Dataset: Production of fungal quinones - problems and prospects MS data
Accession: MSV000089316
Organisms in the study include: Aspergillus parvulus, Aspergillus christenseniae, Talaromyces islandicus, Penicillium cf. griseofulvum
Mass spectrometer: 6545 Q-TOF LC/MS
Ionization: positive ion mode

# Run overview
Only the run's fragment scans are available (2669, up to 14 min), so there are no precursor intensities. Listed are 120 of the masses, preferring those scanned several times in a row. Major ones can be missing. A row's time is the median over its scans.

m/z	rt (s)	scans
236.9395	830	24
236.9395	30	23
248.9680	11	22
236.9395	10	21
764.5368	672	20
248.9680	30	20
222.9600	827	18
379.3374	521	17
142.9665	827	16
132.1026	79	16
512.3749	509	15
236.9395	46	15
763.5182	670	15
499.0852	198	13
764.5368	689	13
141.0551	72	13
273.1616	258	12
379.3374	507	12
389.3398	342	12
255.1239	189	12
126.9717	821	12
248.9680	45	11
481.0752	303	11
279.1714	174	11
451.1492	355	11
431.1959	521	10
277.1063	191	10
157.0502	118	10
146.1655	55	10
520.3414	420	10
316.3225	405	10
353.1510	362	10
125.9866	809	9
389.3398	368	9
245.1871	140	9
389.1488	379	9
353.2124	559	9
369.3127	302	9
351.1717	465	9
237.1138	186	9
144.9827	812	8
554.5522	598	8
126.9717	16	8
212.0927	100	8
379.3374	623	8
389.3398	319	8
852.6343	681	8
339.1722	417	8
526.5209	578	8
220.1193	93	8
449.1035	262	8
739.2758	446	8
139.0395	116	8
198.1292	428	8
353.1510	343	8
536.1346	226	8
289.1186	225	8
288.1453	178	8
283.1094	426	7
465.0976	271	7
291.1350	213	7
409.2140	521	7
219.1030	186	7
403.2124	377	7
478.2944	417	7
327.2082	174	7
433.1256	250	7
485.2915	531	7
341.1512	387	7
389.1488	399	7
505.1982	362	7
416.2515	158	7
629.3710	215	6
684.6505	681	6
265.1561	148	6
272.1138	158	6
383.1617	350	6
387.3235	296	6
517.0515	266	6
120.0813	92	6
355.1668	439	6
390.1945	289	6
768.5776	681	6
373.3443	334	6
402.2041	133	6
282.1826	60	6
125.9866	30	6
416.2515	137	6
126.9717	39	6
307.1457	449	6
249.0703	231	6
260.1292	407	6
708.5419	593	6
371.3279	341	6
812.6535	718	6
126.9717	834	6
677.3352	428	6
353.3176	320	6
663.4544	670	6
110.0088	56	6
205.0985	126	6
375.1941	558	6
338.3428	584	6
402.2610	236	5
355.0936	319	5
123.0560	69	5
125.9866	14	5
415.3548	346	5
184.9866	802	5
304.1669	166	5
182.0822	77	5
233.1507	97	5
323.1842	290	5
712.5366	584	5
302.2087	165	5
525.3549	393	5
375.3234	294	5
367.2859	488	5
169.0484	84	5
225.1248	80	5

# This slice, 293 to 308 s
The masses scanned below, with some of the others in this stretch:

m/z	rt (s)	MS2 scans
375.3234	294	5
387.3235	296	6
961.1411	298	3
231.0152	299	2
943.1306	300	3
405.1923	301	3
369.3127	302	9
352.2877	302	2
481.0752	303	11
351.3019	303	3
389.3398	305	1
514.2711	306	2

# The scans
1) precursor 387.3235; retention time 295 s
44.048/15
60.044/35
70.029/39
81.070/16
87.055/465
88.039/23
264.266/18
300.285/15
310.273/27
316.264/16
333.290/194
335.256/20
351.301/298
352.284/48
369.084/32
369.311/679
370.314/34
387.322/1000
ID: Likely formula C21H42N2O4 ([M+H]+, ion C21H43N2O4+). Confidence 0.96.
Fragment ions:
- 60.044 C2H6NO+
- 70.029 C3H4NO+
- 87.055 C3H7N2O+
- 310.273 C19H36NO2+ loss of C2H7NO2
- 333.290 C21H37N2O+ loss of 3 H2O
- 351.301 C21H39N2O2+ loss of 2 H2O
- 352.284 C21H38NO3+ loss of H2O + NH3
- 369.311 C21H41N2O3+ loss of H2O
- 387.322 C21H43N2O4+ (precursor)

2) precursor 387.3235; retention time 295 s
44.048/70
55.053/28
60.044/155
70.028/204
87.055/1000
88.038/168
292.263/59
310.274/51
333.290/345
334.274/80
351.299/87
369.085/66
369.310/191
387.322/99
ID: Likely formula C21H42N2O4 ([M+H]+, ion C21H43N2O4+). Confidence 0.97.
Fragment ions:
- 44.048 C2H6N+
- 60.044 C2H6NO+
- 70.028 C3H4NO+
- 87.055 C3H7N2O+
- 88.038 C3H6NO2+
- 292.263 C19H34NO+
- 310.274 C19H36NO2+ loss of C2H7NO2
- 333.290 C21H37N2O+ loss of 3 H2O
- 334.274 C21H36NO2+ loss of 2 H2O + NH3
- 351.299 C21H39N2O2+ loss of 2 H2O
- 369.310 C21H41N2O3+ loss of H2O
- 387.322 C21H43N2O4+ (precursor)

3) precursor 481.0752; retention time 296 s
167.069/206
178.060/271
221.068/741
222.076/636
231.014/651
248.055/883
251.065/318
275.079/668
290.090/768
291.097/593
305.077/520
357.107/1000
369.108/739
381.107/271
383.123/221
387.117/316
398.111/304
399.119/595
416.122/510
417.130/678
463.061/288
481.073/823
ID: Likely formula C20H20N2O8S2 ([M+H]+, ion C20H21N2O8S2+). Confidence 0.90.
Fragment ions:
- 167.069 C9H11O3+
- 221.068 C11H11NO4+•
- 222.076 C11H12NO4+
- 381.107 C20H17N2O6+
- 383.123 C20H19N2O6+ loss of H2O2S2
- 387.117 C19H19N2O7+ loss of CH2OS2
- 398.111 C20H18N2O7+•
- 399.119 C20H19N2O7+ loss of H2OS2
- 416.122 C20H20N2O8+•
- 417.130 C20H21N2O8+ loss of S2
- 463.061 C20H19N2O7S2+ loss of H2O
- 481.073 C20H21N2O8S2+ (precursor)
Possible structures for C20H20N2O8S2 [M+H]+ (probability):
- 6% Gliovirin, COc1ccc(C2SSC34CC56OC5C=CC(O)C6ON3C(=O)C2NC4=O)c(O)c1OC
- 6% Dithioaspergillazine A, COc1ccc2cc(NC(=O)C34CC5(O)C(C=CC(O)C5ON3)SS4)c(=O)oc2c1OC
- 88% something else

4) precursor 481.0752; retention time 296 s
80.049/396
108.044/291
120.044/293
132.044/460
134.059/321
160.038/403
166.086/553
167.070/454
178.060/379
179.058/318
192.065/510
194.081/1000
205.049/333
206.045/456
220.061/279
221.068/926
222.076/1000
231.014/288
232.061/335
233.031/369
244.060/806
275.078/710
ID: Likely formula C20H20N2O8S2 ([M+H]+, ion C20H21N2O8S2+). Confidence 0.94.
Fragment ions:
- 80.049 C5H6N+
- 108.044 C6H6NO+
- 120.044 C7H6NO+
- 132.044 C8H6NO+
- 134.059 C8H8NO+
- 160.038 C9H6NO2+
- 166.086 C9H12NO2+
- 167.070 C9H11O3+
- 179.058 C9H9NO3+•
- 192.065 C10H10NO3+
- 194.081 C10H12NO3+
- 205.049 C11H9O4+
- 206.045 C10H8NO4+
- 220.061 C11H10NO4+
- 221.068 C11H11NO4+•
- 222.076 C11H12NO4+
- 232.061 C12H10NO4+
- 244.060 C13H10NO4+
Possible structures for C20H20N2O8S2 [M+H]+ (probability):
- 15% Dithioaspergillazine A, COc1ccc2cc(NC(=O)C34CC5(O)C(C=CC(O)C5ON3)SS4)c(=O)oc2c1OC
- 12% COc1ccc2cc(NC(=O)C3NOC4C(O)C=CC5SSC3C54O)c(=O)oc2c1OC
- 5% COc1ccc(C=C2NC(=O)C34CC5(O)C(O)C=CC(SS3)C5ON4C2=O)c(O)c1OC
- 68% something else

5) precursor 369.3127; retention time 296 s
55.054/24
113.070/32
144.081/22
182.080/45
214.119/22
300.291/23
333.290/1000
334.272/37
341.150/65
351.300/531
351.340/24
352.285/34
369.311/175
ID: Ion formula C21H41N2O3+; adduct and structure open. Confidence 0.91.
Fragment ions:
- 182.080 C9H12NO3+
- 333.290 C21H37N2O+ loss of 2 H2O
- 351.300 C21H39N2O2+ loss of H2O
- 369.311 C21H41N2O3+ (precursor)

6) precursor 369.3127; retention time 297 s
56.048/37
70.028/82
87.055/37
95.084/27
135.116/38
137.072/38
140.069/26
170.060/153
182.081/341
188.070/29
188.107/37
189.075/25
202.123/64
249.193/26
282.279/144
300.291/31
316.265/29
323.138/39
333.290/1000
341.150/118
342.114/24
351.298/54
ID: Ion formula C21H41N2O3+; adduct and structure open. Confidence 0.91.
Fragment ions:
- 70.028 C3H4NO+
- 182.081 C9H12NO3+
- 202.123 C13H16NO+
- 282.279 C18H36NO+ loss of C3H5NO2
- 333.290 C21H37N2O+ loss of 2 H2O
- 351.298 C21H39N2O2+ loss of H2O

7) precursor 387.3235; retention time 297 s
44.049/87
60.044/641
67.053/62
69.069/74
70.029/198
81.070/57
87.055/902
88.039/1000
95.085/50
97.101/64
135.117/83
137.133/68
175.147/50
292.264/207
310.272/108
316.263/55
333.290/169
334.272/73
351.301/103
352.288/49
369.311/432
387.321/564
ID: Likely formula C21H42N2O4 ([M+H]+, ion C21H43N2O4+). Confidence 0.96.
Fragment ions:
- 44.049 C2H6N+
- 60.044 C2H6NO+
- 67.053 C5H7+
- 69.069 C5H9+
- 70.029 C3H4NO+
- 81.070 C6H9+
- 87.055 C3H7N2O+
- 88.039 C3H6NO2+
- 95.085 C7H11+
- 97.101 C7H13+
- 135.117 C10H15+
- 137.133 C10H17+
- 175.147 C13H19+
- 292.264 C19H34NO+
- 310.272 C19H36NO2+ loss of C2H7NO2
- 316.263 C21H34NO+
- 333.290 C21H37N2O+ loss of 3 H2O
- 334.272 C21H36NO2+ loss of 2 H2O + NH3
- 351.301 C21H39N2O2+ loss of 2 H2O
- 369.311 C21H41N2O3+ loss of H2O
- 387.321 C21H43N2O4+ (precursor)

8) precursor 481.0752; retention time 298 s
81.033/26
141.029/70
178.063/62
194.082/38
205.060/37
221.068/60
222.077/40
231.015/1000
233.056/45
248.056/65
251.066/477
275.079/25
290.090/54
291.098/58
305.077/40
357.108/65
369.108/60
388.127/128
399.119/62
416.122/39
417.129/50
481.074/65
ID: Likely formula C20H20N2O8S2 ([M+H]+, ion C20H21N2O8S2+). Confidence 0.92.
Fragment ions:
- 141.029 C5H5N2O3+
- 233.056 C11H9N2O4+
- 388.127 C19H20N2O7+•
- 399.119 C20H19N2O7+ loss of H2OS2
- 417.129 C20H21N2O8+ loss of S2
- 481.074 C20H21N2O8S2+ (precursor)
Possible structures for C20H20N2O8S2 [M+H]+ (probability):
- 32% Gliovirin, COc1ccc(C2SSC34CC56OC5C=CC(O)C6ON3C(=O)C2NC4=O)c(O)c1OC
- 8% COc1ccc(C=C2NC(=O)C34CC5(O)C(O)C=CC(SS3)C5ON4C2=O)c(O)c1OC
- 6% COc1cc(C2SSC34CC56OC5C=CC(O)C6ON3C(=O)C2N=C4O)cc(O)c1OC
- 54% something else

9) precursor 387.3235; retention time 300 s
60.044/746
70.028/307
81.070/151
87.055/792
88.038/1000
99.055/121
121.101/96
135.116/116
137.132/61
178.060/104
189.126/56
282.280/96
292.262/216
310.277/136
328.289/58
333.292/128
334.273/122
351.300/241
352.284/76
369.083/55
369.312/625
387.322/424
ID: Likely formula C21H42N2O4 ([M+H]+, ion C21H43N2O4+). Confidence 0.95.
Fragment ions:
- 60.044 C2H6NO+
- 70.028 C3H4NO+
- 81.070 C6H9+
- 87.055 C3H7N2O+
- 88.038 C3H6NO2+
- 99.055 C4H7N2O+
- 121.101 C9H13+
- 135.116 C10H15+
- 137.132 C10H17+
- 189.126 C13H17O+
- 282.280 C18H36NO+ loss of C3H7NO3
- 292.262 C19H34NO+
- 334.273 C21H36NO2+ loss of 2 H2O + NH3
- 351.300 C21H39N2O2+ loss of 2 H2O
- 352.284 C21H38NO3+ loss of H2O + NH3
- 369.312 C21H41N2O3+ loss of H2O
- 387.322 C21H43N2O4+ (precursor)

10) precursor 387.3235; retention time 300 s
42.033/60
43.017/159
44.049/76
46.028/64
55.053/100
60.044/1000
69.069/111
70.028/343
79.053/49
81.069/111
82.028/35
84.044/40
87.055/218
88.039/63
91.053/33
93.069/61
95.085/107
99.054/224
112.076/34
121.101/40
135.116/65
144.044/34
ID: Best ion formula, uncertain: C21H43N2O4+. Confidence 0.53.
Fragment ions:
- 42.033 C2H4N+
- 43.017 C2H3O+
- 44.049 C2H6N+
- 46.028 CH4NO+
- 55.053 C4H7+
- 60.044 C2H6NO+
- 69.069 C5H9+
- 70.028 C3H4NO+
- 81.069 C6H9+
- 87.055 C3H7N2O+
- 88.039 C3H6NO2+
- 93.069 C7H9+
- 95.085 C7H11+
- 99.054 C4H7N2O+
- 121.101 C9H13+
- 135.116 C10H15+

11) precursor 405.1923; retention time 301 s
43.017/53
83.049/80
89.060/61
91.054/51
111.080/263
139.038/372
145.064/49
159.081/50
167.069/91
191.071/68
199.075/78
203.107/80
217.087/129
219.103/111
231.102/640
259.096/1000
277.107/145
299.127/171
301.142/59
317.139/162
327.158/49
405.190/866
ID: Likely formula C22H28O7 ([M+H]+, ion C22H29O7+). Confidence 0.97. Class: Furofurans.
Fragment ions:
- 43.017 C2H3O+
- 83.049 C5H7O+
- 89.060 C4H9O2+
- 91.054 C7H7+
- 111.080 C7H11O+
- 139.038 C7H7O3+
- 145.064 C10H9O+
- 159.081 C11H11O+
- 167.069 C9H11O3+
- 199.075 C13H11O2+
- 203.107 C13H15O2+
- 217.087 C13H13O3+ loss of C9H16O4
- 219.103 C13H15O3+ loss of C9H14O4
- 231.102 C14H15O3+ loss of C8H14O4
- 259.096 C15H15O4+ loss of C7H14O3
- 277.107 C15H17O5+ loss of C7H12O2
- 299.127 C18H19O4+ loss of C4H10O3
- 301.142 C18H21O4+ loss of C4H8O3
- 317.139 C18H21O5+ loss of C4H8O2
- 327.158 C20H23O4+ loss of C2H6O3
- 405.190 C22H29O7+ (precursor)
Possible structures for C22H28O7 [M+H]+ (probability):
- 12% Asteltoxin C, COc1cc(=O)oc(C=CC=CC=CC2OC3OC(C)C(C)(O)C3(C)C2O)c1C
- 88% something else

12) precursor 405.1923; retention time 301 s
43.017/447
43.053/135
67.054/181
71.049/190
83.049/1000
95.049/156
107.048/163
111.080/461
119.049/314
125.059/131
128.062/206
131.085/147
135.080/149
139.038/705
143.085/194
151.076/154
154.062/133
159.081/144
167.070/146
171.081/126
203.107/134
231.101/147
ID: Formula C22H28O7, ion [M+H]+. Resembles Asteltoxin C (COc1cc(=O)oc(C=CC=CC=CC2OC3OC(C)C(C)(O)C3(C)C2O)c1C) but not peak for peak; possibly an isomer.
Fragment ions:
- 43.017 C2H3O+
- 67.054 C5H7+
- 71.049 C4H7O+
- 83.049 C5H7O+
- 95.049 C6H7O+
- 107.048 C7H7O+
- 111.080 C7H11O+
- 119.049 C8H7O+
- 125.059 C7H9O2+
- 128.062 C10H8+•
- 131.085 C10H11+
- 139.038 C7H7O3+
- 143.085 C11H11+
- 151.076 C9H11O2+
- 159.081 C11H11O+
- 167.070 C9H11O3+
- 171.081 C12H11O+

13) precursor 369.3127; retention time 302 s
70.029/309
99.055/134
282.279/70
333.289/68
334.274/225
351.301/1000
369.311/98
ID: Ion formula C21H41N2O3+; adduct and structure open. Confidence 0.99.
Fragment ions:
- 70.029 C3H4NO+
- 99.055 C4H7N2O+
- 282.279 C18H36NO+ loss of C3H5NO2
- 333.289 C21H37N2O+ loss of 2 H2O
- 334.274 C21H36NO2+ loss of H2O + NH3
- 351.301 C21H39N2O2+ loss of H2O
- 369.311 C21H41N2O3+ (precursor)

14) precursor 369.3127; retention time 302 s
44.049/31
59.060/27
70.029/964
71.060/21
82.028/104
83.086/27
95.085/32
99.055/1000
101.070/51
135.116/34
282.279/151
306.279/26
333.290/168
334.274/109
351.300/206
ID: Ion formula C21H41N2O3+; adduct and structure open. Confidence 0.94.
Fragment ions:
- 70.029 C3H4NO+
- 82.028 C4H4NO+
- 99.055 C4H7N2O+
- 101.070 C4H9N2O+
- 282.279 C18H36NO+ loss of C3H5NO2
- 333.290 C21H37N2O+ loss of 2 H2O
- 334.274 C21H36NO2+ loss of H2O + NH3
- 351.300 C21H39N2O2+ loss of H2O

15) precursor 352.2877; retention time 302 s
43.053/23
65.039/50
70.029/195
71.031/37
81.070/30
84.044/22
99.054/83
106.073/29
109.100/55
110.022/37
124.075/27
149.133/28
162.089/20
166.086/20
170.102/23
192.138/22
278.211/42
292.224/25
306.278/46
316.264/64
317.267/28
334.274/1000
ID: Likely formula C21H37NO3 ([M+H]+, ion C21H38NO3+). Confidence 0.97.
Fragment ions:
- 65.039 C5H5+
- 70.029 C3H4NO+
- 109.100 C8H13+
- 278.211 C17H28NO2+ loss of C4H10O
- 306.278 C20H36NO+ loss of CH2O2
- 316.264 C21H34NO+ loss of 2 H2O
- 334.274 C21H36NO2+ loss of H2O
Possible structures for C21H37NO3 [M+H]+ (probability):
- 6% CC(C)CCC(C)CCCCCCCCC(O)=C1C(=O)CN(C)C1=O
- 4% melophlin R, CCC(C)CCCCCCCCCCC(O)=C1C(=O)C(C)N(C)C1=O
- 90% something else

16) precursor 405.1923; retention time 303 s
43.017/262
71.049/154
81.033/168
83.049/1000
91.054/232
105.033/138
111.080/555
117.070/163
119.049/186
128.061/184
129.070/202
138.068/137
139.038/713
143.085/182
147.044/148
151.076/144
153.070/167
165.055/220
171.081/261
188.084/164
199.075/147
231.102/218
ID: [M+H]+ of C22H28O7. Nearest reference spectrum Asteltoxin C, COc1cc(=O)oc(C=CC=CC=CC2OC3OC(C)C(C)(O)C3(C)C2O)c1C; the fit is partial, so an isomer is as likely.
Fragment ions:
- 43.017 C2H3O+
- 71.049 C4H7O+
- 81.033 C5H5O+
- 83.049 C5H7O+
- 91.054 C7H7+
- 105.033 C7H5O+
- 111.080 C7H11O+
- 117.070 C9H9+
- 119.049 C8H7O+
- 128.061 C10H8+•
- 129.070 C10H9+
- 138.068 C8H10O2+•
- 139.038 C7H7O3+
- 143.085 C11H11+
- 147.044 C9H7O2+
- 153.070 C12H9+
- 165.055 C9H9O3+
- 171.081 C12H11O+
- 188.084 C12H12O2+•

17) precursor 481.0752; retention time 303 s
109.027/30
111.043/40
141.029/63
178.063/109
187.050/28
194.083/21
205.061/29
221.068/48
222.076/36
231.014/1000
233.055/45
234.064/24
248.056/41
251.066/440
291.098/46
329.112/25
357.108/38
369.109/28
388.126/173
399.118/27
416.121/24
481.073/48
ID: Likely formula C20H20N2O8S2 ([M+H]+, ion C20H21N2O8S2+). Confidence 0.91.
Fragment ions:
- 111.043 C6H7O2+
- 141.029 C5H5N2O3+
- 178.063 C10H10O3+•
- 233.055 C11H9N2O4+
- 388.126 C19H20N2O7+•
- 481.073 C20H21N2O8S2+ (precursor)
Possible structures for C20H20N2O8S2 [M+H]+ (probability):
- 32% Gliovirin, COc1ccc(C2SSC34CC56OC5C=CC(O)C6ON3C(=O)C2NC4=O)c(O)c1OC
- 8% COc1ccc(C=C2NC(=O)C34CC5(O)C(O)C=CC(SS3)C5ON4C2=O)c(O)c1OC
- 6% COc1cc(C2SSC34CC56OC5C=CC(O)C6ON3C(=O)C2N=C4O)cc(O)c1OC
- 54% something else

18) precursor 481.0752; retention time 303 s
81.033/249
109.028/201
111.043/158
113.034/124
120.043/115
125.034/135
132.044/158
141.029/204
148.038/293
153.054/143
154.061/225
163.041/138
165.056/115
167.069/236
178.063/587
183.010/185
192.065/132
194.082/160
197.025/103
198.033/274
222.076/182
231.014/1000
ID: [M+H]+ of C20H20N2O8S2; a weak lead is Gliovirin, COc1ccc(C2SSC34CC56OC5C=CC(O)C6ON3C(=O)C2NC4=O)c(O)c1OC or something close to it. Confidence 0.51. Class: Phenols.
Fragment ions:
- 81.033 C5H5O+
- 109.028 C6H5O2+
- 111.043 C6H7O2+
- 113.034 C4H5N2O2+
- 120.043 C7H6NO+
- 125.034 C5H5N2O2+
- 132.044 C8H6NO+
- 141.029 C5H5N2O3+
- 148.038 C8H6NO2+
- 153.054 C8H9O3+
- 154.061 C8H10O3+•
- 167.069 C9H11O3+
- 178.063 C10H10O3+•
- 183.010 C8H7O3S+
- 192.065 C10H10NO3+
- 194.082 C10H12NO3+
- 197.025 C9H9O3S+
- 222.076 C11H12NO4+
Possible structures for C20H20N2O8S2 [M+H]+ (probability):
- 41% Gliovirin, COc1ccc(C2SSC34CC56OC5C=CC(O)C6ON3C(=O)C2NC4=O)c(O)c1OC
- 11% COc1ccc(C2SC3NC(=O)C4(CC56OC5C=CC(O)C6ON4C3=O)S2)c(O)c1OC
- 48% something else

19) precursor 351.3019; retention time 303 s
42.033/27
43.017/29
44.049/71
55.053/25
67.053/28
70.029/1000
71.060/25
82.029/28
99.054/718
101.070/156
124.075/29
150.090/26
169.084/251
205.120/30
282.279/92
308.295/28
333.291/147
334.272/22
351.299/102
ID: Best ion formula, uncertain: C21H39N2O2+. Confidence 0.73.
Fragment ions:
- 44.049 C2H6N+
- 70.029 C3H4NO+
- 99.054 C4H7N2O+
- 101.070 C4H9N2O+
- 282.279 C18H36NO+ loss of C3H3NO
- 333.291 C21H37N2O+ loss of H2O
- 351.299 C21H39N2O2+ (precursor)

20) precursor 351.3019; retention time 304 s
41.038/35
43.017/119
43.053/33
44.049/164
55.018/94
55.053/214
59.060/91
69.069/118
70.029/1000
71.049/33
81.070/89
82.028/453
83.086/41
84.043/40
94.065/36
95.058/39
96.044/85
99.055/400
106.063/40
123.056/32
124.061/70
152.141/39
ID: Best ion formula, uncertain: C21H39N2O2+. This ion alone may not settle the call. Confidence 0.87.
Fragment ions:
- 43.017 C2H3O+
- 44.049 C2H6N+
- 55.018 C3H3O+
- 55.053 C4H7+
- 59.060 C2H7N2+
- 69.069 C5H9+
- 70.029 C3H4NO+
- 81.070 C6H9+
- 82.028 C4H4NO+
- 83.086 C6H11+
- 84.043 C4H6NO+
- 96.044 C5H6NO+
- 99.055 C4H7N2O+

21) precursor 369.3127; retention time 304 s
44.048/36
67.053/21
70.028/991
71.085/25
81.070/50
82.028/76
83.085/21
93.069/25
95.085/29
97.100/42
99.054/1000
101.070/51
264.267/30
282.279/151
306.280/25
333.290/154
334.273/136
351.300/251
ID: Appears at about the same time as scan 15, and the two masses fit one molecule, C21H37NO3, as [M+H]+ there and [M+NH4]+ here. That would make the ion C21H41N2O3+.
Fragment ions:
- 70.028 C3H4NO+
- 81.070 C6H9+
- 82.028 C4H4NO+
- 97.100 C7H13+
- 99.054 C4H7N2O+
- 101.070 C4H9N2O+
- 282.279 C18H36NO+ loss of C3H5NO2
- 333.290 C21H37N2O+ loss of 2 H2O
- 334.273 C21H36NO2+ loss of H2O + NH3
- 351.300 C21H39N2O2+ loss of H2O

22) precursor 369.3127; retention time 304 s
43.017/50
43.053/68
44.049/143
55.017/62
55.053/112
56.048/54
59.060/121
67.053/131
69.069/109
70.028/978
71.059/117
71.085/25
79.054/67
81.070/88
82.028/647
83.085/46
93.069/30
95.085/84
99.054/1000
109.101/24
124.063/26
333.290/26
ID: Comes out with scan 15, and the two masses fit one molecule, C21H37NO3, as [M+H]+ there and [M+NH4]+ here. That would make the ion C21H41N2O3+.
Fragment ions:
- 43.017 C2H3O+
- 43.053 C3H7+
- 44.049 C2H6N+
- 55.017 C3H3O+
- 55.053 C4H7+
- 56.048 C3H6N+
- 59.060 C2H7N2+
- 67.053 C5H7+
- 69.069 C5H9+
- 70.028 C3H4NO+
- 71.059 C3H7N2+
- 79.054 C6H7+
- 81.070 C6H9+
- 82.028 C4H4NO+
- 83.085 C6H11+
- 95.085 C7H11+
- 99.054 C4H7N2O+

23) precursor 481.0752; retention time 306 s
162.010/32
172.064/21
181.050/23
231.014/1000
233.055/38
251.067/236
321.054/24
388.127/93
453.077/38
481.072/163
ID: Likely formula C20H20N2O8S2 ([M+H]+, ion C20H21N2O8S2+). Confidence 0.71.
Possible structures for C20H20N2O8S2 [M+H]+ (probability):
- 43% Gliovirin, COc1ccc(C2SSC34CC56OC5C=CC(O)C6ON3C(=O)C2NC4=O)c(O)c1OC
- 57% something else

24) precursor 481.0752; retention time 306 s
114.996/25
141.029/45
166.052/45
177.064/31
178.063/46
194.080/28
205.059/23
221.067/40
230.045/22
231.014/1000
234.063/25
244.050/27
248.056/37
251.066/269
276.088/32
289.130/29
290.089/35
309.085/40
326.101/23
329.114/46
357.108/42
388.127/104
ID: Best ion formula, uncertain: C20H21N2O8S2+. Confidence 0.72.
Fragment ions:
- 141.029 C5H5N2O3+
- 166.052 C5H12NO3S+
- 309.085 C17H13N2O4+ loss of C3H8O4S2
- 388.127 C19H20N2O7+•
Possible structures for C20H20N2O8S2 [M+H]+ (probability):
- 43% Gliovirin, COc1ccc(C2SSC34CC56OC5C=CC(O)C6ON3C(=O)C2NC4=O)c(O)c1OC
- 57% something else

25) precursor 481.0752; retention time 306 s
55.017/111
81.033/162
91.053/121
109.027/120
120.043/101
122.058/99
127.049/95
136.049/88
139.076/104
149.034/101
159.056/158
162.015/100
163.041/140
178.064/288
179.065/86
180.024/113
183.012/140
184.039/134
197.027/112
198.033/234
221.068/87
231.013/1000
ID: Likely formula C20H20N2O8S2 ([M+H]+, ion C20H21N2O8S2+). This scan alone may not settle the call. Confidence 0.89.
Fragment ions:
- 55.017 C3H3O+
- 81.033 C5H5O+
- 109.027 C6H5O2+
- 127.049 C5H7N2O2+
- 139.076 C8H11O2+
- 149.034 C7H5N2O2+
- 159.056 C9H7N2O+
- 178.064 C13H8N+
- 180.024 C9H8O2S+•
- 183.012 C8H7O3S+
- 184.039 C11H6NO2+
- 197.027 C9H9O3S+
Possible structures for C20H20N2O8S2 [M+H]+ (probability):
- 33% Gliovirin, COc1ccc(C2SSC34CC56OC5C=CC(O)C6ON3C(=O)C2NC4=O)c(O)c1OC
- 9% COc1ccc(C2SC3NC(=O)C4(CC56OC5C=CC(O)C6ON4C3=O)S2)c(O)c1OC
- 58% something else

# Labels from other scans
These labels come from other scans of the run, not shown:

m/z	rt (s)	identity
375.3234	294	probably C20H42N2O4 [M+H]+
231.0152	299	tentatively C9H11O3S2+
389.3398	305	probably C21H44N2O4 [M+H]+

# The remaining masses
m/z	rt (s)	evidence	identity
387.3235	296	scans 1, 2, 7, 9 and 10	probably C21H42N2O4 [M+H]+
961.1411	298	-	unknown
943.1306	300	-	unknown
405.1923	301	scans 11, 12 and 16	tentatively Asteltoxin C or an isomer, C22H28O7 [M+H]+
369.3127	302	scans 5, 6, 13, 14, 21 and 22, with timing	probably [M+NH4]+ of the molecule that gives 352.2877 (C21H37NO3)
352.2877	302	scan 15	probably C21H37NO3 [M+H]+
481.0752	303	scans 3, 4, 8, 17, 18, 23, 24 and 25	tentatively Gliovirin or an isomer, C20H20N2O8S2 [M+H]+
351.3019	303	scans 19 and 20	tentatively C21H39N2O2+
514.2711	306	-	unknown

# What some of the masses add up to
- At 302 s, 2 masses probably come from one molecule, C21H37NO3: 352.2877 [M+H]+ and 369.3127 [M+NH4]+.